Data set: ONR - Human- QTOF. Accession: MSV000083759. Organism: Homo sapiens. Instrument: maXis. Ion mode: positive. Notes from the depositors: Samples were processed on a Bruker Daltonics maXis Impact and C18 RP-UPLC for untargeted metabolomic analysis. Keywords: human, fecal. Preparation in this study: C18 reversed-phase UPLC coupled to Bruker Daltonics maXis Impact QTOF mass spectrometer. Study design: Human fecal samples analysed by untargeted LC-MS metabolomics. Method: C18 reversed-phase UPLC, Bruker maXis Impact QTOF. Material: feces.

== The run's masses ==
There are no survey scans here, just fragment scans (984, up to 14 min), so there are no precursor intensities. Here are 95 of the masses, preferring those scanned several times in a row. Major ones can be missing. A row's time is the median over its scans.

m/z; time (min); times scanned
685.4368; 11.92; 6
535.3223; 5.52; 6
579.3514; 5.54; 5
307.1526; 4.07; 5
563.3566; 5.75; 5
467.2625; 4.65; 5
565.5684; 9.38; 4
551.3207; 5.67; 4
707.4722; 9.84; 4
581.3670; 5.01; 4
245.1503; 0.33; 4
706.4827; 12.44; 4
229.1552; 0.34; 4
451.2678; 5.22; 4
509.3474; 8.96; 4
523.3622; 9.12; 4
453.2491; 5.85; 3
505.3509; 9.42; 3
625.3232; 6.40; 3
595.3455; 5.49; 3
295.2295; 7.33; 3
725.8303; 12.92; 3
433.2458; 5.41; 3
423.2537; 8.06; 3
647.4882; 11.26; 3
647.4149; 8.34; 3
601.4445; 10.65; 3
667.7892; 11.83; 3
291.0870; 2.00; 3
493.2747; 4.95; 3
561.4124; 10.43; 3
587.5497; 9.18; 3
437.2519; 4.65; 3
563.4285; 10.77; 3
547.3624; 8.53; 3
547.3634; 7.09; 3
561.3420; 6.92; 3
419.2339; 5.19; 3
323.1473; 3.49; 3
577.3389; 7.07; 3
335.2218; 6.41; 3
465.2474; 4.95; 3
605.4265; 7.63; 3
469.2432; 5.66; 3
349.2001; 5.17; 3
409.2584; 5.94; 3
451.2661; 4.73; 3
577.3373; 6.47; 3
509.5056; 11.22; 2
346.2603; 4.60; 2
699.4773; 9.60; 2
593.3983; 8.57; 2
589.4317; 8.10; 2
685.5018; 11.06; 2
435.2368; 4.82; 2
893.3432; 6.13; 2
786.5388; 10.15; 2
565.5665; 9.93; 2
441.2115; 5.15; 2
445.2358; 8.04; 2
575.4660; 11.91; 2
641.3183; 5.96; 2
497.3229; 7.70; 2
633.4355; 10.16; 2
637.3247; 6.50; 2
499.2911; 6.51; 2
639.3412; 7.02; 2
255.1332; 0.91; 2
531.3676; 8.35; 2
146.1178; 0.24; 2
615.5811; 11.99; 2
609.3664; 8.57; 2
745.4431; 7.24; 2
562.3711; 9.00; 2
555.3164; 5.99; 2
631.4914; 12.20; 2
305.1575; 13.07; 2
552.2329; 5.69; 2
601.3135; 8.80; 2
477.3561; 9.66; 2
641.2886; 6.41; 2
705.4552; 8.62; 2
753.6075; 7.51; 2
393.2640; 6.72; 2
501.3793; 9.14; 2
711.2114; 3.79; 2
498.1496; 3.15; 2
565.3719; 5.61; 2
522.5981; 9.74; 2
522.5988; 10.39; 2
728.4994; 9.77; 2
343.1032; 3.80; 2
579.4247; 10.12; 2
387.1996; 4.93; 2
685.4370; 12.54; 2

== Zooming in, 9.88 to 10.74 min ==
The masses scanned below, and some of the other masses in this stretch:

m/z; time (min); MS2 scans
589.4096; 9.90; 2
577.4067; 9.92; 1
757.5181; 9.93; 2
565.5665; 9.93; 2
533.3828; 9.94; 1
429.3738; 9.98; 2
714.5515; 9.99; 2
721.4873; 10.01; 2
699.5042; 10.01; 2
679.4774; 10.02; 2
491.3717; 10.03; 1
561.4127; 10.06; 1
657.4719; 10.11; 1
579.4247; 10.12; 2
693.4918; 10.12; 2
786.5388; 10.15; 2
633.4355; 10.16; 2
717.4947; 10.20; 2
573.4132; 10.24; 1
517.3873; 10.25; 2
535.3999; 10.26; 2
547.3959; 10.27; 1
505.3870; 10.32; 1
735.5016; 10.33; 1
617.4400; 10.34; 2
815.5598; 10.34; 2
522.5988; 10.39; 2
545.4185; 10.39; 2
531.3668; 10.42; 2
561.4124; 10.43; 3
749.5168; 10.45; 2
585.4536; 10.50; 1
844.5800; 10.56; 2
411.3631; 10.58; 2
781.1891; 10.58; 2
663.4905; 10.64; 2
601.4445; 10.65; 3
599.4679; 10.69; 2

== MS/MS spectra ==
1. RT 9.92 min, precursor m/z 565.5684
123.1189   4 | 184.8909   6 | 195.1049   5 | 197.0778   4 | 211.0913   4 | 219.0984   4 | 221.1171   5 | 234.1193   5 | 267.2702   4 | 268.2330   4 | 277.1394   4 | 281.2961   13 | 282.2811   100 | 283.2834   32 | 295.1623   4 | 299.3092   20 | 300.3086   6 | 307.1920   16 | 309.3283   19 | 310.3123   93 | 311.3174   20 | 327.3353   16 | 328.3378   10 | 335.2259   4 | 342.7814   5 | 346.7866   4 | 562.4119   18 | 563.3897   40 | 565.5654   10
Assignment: [M+H]+ of C36H72N2O2; a weak lead is N-[2-(hexadecanoylamino)ethyl]octadecanamide, CCCCCCCCCCCCCCCCCC(=O)NCCNC(=O)CCCCCCCCCCCCCCC or something close to it. This scan alone may not settle the call. (p = 0.69).
Peak formulas, by exact mass:
281.2961: C18H37N2+
282.2811: C18H36NO+
299.3092: C18H39N2O+
309.3283: C20H41N2+
310.3123: C20H40NO+
565.5654: precursor

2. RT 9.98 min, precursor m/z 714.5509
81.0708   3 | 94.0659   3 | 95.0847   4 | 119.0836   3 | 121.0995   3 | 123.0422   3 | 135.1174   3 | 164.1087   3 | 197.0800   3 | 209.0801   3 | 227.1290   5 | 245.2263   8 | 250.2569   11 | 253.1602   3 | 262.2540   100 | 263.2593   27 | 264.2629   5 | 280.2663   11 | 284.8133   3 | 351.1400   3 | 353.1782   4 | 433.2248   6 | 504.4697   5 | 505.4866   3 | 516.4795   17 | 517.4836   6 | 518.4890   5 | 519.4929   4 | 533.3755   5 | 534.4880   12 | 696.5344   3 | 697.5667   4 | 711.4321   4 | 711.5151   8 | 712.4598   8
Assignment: Tentatively the lipid HexCer 34:2;O3 (C40H75NO9, [M+H]+). (p = 0.50).
Peak formulas, by exact mass:
95.0847: C7H11+
227.1290: C12H19O4+
245.2263: C18H29+
250.2569: C17H32N+
262.2540: C18H32N+
280.2663: C18H34NO+
504.4697: C29H62NO5+
516.4795: C34H62NO2+ (loss of C6H14O7)
519.4929: C38H63+
533.3755: C28H53O9+ (loss of C12H23N)
534.4880: C34H64NO3+ (loss of C6H12O6)

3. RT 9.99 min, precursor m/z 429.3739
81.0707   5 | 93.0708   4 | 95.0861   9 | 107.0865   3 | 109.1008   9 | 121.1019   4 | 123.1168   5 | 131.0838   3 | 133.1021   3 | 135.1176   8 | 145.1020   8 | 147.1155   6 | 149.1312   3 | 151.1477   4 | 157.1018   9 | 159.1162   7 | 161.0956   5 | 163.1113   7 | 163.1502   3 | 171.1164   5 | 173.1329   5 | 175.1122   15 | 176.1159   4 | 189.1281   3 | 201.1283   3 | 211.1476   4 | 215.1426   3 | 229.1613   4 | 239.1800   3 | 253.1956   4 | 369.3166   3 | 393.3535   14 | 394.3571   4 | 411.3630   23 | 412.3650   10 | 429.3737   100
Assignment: [M+H]+ of C29H48O2; a weak lead is CCC(CCC(C)C1CCC2C3C(=O)C=C4CC(O)CCC4(C)C3CCC12C)C(C)C or something close to it. (p = 0.51). Class: Steroids and steroid derivatives.
Possible structures for C29H48O2 [M+H]+ (probability):
CCC(CCC(C)C1CCC2C3C(=O)C=C4CC(O)CCC4(C)C3CCC12C)C(C)C: 0.24
6alpha-hydroxystigmast-4-en-3-one, CCC(CCC(C)C1CCC2C3CC(O)C4=CC(=O)CCC4(C)C3CCC12C)C(C)C: 0.10
CCC(CCC(C)C1CCC2C3C(C=O)=C4CC(O)CCC4(C)C3CCC12C)C(C)C: 0.05
none of these: 0.61
Peak formulas, by exact mass:
81.0707: C6H9+
93.0708: C7H9+
95.0861: C7H11+
107.0865: C8H11+
109.1008: C8H13+
121.1019: C9H13+
123.1168: C9H15+
133.1021: C10H13+
135.1176: C10H15+
145.1020: C11H13+
151.1477: C11H19+
157.1018: C12H13+
161.0956: C11H13O+
163.1113: C11H15O+
163.1502: C12H19+
171.1164: C13H15+
173.1329: C13H17+
175.1122: C12H15O+
189.1281: C13H17O+
201.1283: C14H17O+
211.1476: C16H19+
215.1426: C15H19O+
229.1613: C16H21O+
369.3166: C26H41O+ (loss of C3H8O)
393.3535: C29H45+ (loss of 2 H2O)
411.3630: C29H47O+ (loss of H2O)
429.3737: precursor

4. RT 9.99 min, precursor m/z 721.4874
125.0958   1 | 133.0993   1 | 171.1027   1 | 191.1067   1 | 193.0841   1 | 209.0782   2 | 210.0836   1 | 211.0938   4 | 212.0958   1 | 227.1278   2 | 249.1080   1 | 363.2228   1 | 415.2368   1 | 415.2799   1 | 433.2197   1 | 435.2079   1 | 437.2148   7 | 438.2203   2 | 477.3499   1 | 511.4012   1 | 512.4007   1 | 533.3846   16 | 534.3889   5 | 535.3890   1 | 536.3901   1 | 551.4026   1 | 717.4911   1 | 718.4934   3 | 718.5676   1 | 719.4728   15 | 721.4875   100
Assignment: Tentative composition C39H70NaO10+.
Peak formulas, by exact mass:
171.1027: C9H15O3+
193.0841: C9H14NaO3+
209.0782: C9H14NaO4+
211.0938: C9H16NaO4+
437.2148: C21H34NaO8+
477.3499: C25H49O8+
551.4026: C32H55O7+ (loss of C7H15NaO3)
721.4875: precursor

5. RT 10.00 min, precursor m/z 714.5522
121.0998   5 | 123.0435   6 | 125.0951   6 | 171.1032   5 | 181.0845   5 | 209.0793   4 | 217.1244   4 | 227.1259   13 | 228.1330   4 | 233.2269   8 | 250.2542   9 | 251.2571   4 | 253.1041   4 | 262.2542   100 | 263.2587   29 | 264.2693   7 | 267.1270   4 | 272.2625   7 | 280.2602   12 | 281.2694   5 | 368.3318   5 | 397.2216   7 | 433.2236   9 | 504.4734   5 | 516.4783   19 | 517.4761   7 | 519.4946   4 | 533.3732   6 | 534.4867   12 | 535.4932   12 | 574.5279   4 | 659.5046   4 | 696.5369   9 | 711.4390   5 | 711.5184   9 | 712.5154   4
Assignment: Tentatively the lipid HexCer 34:2;O3 (C40H75NO9, [M+H]+). (p = 0.50).
Peak formulas, by exact mass:
123.0435: C7H7O2+
171.1032: C9H15O3+
217.1244: C14H17O2+
233.2269: C17H29+
250.2542: C17H32N+
262.2542: C18H32N+
264.2693: C18H34N+
272.2625: C16H34NO2+
368.3318: C26H42N+
516.4783: C34H62NO2+ (loss of C6H14O7)
517.4761: C38H61+
533.3732: C28H53O9+ (loss of C12H23N)
534.4867: C34H64NO3+ (loss of C6H12O6)
535.4932: C38H63O+
574.5279: C37H68NO3+ (loss of C3H8O6)

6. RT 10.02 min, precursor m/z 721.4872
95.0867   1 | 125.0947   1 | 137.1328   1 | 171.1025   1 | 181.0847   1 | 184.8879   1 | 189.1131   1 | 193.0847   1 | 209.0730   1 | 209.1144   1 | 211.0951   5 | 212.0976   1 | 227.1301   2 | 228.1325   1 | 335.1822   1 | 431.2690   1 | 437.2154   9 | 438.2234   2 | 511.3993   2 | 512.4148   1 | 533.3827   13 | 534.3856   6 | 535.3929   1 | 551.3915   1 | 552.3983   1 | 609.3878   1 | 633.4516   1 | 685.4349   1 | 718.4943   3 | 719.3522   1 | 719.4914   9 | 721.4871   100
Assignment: Tentative composition C39H70NaO10+.
Peak formulas, by exact mass:
95.0867: C7H11+
125.0947: C6H14NaO+
137.1328: C10H17+
171.1025: C9H15O3+
181.0847: C8H14NaO3+
189.1131: C9H17O4+
193.0847: C9H14NaO3+
209.1144: C10H18NaO3+
211.0951: C9H16NaO4+
227.1301: C12H19O4+
437.2154: C21H34NaO8+
535.3929: C28H55O9+ (loss of C11H15NaO)
551.3915: C30H56NaO7+ (loss of C9H14O3)
721.4871: precursor

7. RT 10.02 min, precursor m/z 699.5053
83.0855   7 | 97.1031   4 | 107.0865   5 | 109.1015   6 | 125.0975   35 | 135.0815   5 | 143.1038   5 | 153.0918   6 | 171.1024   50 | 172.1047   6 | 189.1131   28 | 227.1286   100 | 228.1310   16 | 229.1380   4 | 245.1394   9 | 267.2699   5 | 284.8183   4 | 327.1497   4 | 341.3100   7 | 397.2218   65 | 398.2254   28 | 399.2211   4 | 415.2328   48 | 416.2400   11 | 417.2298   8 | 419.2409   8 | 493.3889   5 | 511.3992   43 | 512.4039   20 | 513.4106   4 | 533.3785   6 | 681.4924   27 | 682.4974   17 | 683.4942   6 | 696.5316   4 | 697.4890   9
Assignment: Ion C39H71O10+, likely [M+H]+ of C39H70O10; structure open. (p = 0.85).
Peak formulas, by exact mass:
83.0855: C6H11+
107.0865: C8H11+
109.1015: C8H13+
125.0975: C8H13O+
135.0815: C9H11O+
153.0918: C9H13O2+
171.1024: C9H15O3+
189.1131: C9H17O4+
227.1286: C12H19O4+
245.1394: C12H21O5+
267.2699: C18H35O+
341.3100: C21H41O3+
397.2218: C21H33O7+
399.2211: C17H35O10+
415.2328: C21H35O8+
493.3889: C30H53O5+
511.3992: C30H55O6+ (loss of C9H16O4)
681.4924: C39H69O9+ (loss of H2O)

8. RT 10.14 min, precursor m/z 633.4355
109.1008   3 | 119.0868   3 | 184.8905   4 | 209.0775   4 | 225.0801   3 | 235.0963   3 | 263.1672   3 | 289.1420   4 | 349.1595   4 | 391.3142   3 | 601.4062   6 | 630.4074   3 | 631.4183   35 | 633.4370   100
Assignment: Tentative composition C37H61O8+. This scan alone may not settle the call.

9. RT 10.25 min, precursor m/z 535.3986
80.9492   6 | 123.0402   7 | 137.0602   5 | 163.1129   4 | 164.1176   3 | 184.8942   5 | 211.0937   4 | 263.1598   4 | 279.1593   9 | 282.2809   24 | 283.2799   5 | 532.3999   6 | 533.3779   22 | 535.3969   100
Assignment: Tentative composition C30H56NaO6+. This ion alone may not settle the call.

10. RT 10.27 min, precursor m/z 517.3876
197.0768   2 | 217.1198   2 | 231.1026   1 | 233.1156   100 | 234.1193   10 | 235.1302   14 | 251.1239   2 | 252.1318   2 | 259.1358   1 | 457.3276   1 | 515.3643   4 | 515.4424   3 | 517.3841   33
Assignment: Tentative composition C30H54NaO5+. (p = 0.67).
Peak formulas, by exact mass:
233.1156: C12H18NaO3+
235.1302: C12H20NaO3+
517.3841: precursor

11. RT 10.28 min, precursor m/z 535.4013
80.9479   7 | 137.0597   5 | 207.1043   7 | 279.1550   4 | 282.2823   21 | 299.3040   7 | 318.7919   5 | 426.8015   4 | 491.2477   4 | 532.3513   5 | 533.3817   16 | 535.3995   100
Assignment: Tentative composition C30H56NaO6+. This ion alone may not settle the call.

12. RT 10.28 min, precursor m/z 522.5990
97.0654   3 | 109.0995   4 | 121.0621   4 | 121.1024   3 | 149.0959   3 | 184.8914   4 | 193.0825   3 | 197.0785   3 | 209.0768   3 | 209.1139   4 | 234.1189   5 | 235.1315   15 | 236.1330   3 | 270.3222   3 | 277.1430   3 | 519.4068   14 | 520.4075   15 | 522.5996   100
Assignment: Tentative composition C36H76N+. This scan alone may not settle the call.

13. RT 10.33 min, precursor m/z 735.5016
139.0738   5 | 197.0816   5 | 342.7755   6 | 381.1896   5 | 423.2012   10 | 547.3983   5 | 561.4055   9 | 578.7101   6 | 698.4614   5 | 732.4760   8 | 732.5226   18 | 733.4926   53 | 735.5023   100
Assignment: Tentative composition C42H73KNaO6+. This ion alone may not settle the call.

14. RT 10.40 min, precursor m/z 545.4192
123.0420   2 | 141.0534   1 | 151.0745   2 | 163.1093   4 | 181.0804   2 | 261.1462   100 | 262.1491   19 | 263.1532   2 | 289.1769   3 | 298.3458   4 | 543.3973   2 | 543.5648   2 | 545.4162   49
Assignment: Tentative composition C32H58NaO5+. (p = 0.80).
Peak formulas, by exact mass:
261.1462: C14H22NaO3+
545.4162: precursor

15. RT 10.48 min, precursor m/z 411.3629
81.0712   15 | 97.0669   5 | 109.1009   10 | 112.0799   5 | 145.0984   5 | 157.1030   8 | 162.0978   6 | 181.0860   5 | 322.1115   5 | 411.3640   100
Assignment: Ion formula C29H47O+; adduct and structure open. This scan alone may not settle the call. (p = 0.92).
Possible structures for C29H46O [M+H]+ (probability):
C=C(CCC(C)C1CC1C)C1CCC2C3CC=C4CC(O)CCC4(C)C3CCC12C: 0.08
CC(=CCC(C)C1CC1C)C1CCC2C3CC=C4CC(O)CCC4(C)C3CCC12C: 0.08
Stigmasta-7,22E,25-trien-3beta-ol, C=C(C)C(C=CC(C)C1CCC2C3=CCC4CC(O)CCC4(C)C3CCC21C)CC: 0.07
C=C(C(C)C)C1CC1C(C)C1CCC2C3CC=C4CC(O)CCC4(C)C3CCC12C: 0.05
Calysterol, CC(C)C1=C(CC(C)C2CCC3C4CC=C5CC(O)CCC5(C)C4CCC23C)C1C: 0.03
none of these: 0.69
Peak formulas, by exact mass:
81.0712: C6H9+
97.0669: C6H9O+
109.1009: C8H13+
157.1030: C12H13+
411.3640: precursor

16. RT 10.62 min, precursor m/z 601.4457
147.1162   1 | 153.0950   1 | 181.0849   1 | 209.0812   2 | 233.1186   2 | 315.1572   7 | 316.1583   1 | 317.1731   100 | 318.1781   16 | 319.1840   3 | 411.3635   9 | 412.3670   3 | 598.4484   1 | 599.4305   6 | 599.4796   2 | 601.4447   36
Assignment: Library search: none. Formula candidates: C32H61N2O8+, score 0.09.

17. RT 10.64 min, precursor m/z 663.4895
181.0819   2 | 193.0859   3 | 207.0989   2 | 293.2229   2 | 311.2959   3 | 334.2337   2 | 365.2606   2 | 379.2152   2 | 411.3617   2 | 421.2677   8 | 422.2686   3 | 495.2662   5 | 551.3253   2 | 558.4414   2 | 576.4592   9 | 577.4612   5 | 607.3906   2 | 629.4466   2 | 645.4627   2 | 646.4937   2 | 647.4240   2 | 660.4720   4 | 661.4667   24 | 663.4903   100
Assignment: Tentative composition C36H68N2NaO7+. This scan alone may not settle the call.

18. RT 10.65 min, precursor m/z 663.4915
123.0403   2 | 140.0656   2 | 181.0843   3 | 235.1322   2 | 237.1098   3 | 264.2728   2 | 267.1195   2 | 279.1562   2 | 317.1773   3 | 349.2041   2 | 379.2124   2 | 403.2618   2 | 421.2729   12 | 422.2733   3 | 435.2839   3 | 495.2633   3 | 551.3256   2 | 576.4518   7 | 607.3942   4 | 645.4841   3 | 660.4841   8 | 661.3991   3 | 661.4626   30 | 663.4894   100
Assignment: Ion formula C36H68N2NaO7+; adduct and structure open. This scan alone may not settle the call.

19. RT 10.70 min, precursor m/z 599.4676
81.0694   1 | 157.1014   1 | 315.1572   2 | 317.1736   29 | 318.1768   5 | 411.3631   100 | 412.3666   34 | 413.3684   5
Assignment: Ion C38H63O5+, likely [M+H]+ of C38H62O5; structure open. (p = 0.74).
Possible structures for C38H62O5 [M+H]+ (probability):
CCC(CCC(C)C1CCC2C3C(=O)C=C4CC(OC(=O)CCCCCCCC(=O)O)CCC4(C)C3CCC12C)C(C)C (in silico): 0.15
none of these: 0.85
Peak formulas, by exact mass:
317.1736: C19H25O4+
411.3631: C29H47O+ (loss of C9H16O4)

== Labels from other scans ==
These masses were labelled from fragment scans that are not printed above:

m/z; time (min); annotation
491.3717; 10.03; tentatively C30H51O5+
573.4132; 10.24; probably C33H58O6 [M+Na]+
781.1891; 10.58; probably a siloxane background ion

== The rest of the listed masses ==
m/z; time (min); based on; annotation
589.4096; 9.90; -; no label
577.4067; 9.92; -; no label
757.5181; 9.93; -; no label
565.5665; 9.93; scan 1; tentatively N-[2-(hexadecanoylamino)ethyl]octadecanamide or an isomer, C36H72N2O2 [M+H]+, usually a lab contaminant
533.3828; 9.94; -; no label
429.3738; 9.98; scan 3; tentatively CCC(CCC(C)C1CCC2C3C(=O)C=C4CC(O)CCC4(C)C3CCC12C)C(C)C or an isomer, C29H48O2 [M+H]+
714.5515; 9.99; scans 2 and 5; tentatively HexCer 34:2;O3, C40H75NO9 [M+H]+
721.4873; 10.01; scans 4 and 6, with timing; probably [M+Na]+ of the molecule that gives 699.5042 (C39H70O10)
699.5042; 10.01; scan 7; probably C39H70O10 [M+H]+
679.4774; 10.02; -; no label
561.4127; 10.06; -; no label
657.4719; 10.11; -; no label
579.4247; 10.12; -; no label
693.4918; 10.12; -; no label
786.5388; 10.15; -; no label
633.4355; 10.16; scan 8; tentatively C37H61O8+
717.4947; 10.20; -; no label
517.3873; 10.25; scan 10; tentatively C30H54NaO5+
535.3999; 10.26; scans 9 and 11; tentatively C30H56NaO6+
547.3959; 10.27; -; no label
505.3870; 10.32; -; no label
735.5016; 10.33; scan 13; tentatively C42H73KNaO6+
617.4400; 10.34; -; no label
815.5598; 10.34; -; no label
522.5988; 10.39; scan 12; tentatively C36H76N+
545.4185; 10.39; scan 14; tentatively C32H58NaO5+
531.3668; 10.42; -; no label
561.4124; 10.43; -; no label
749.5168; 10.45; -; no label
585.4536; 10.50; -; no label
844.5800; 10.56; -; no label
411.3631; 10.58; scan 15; probably C29H47O+
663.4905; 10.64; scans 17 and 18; tentatively C36H68N2NaO7+
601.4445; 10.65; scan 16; no label
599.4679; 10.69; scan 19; probably C38H62O5 [M+H]+

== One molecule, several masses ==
- At 10.01 min, 2 masses probably come from one molecule, C39H70O10: 699.5042 [M+H]+ and 721.4873 [M+Na]+.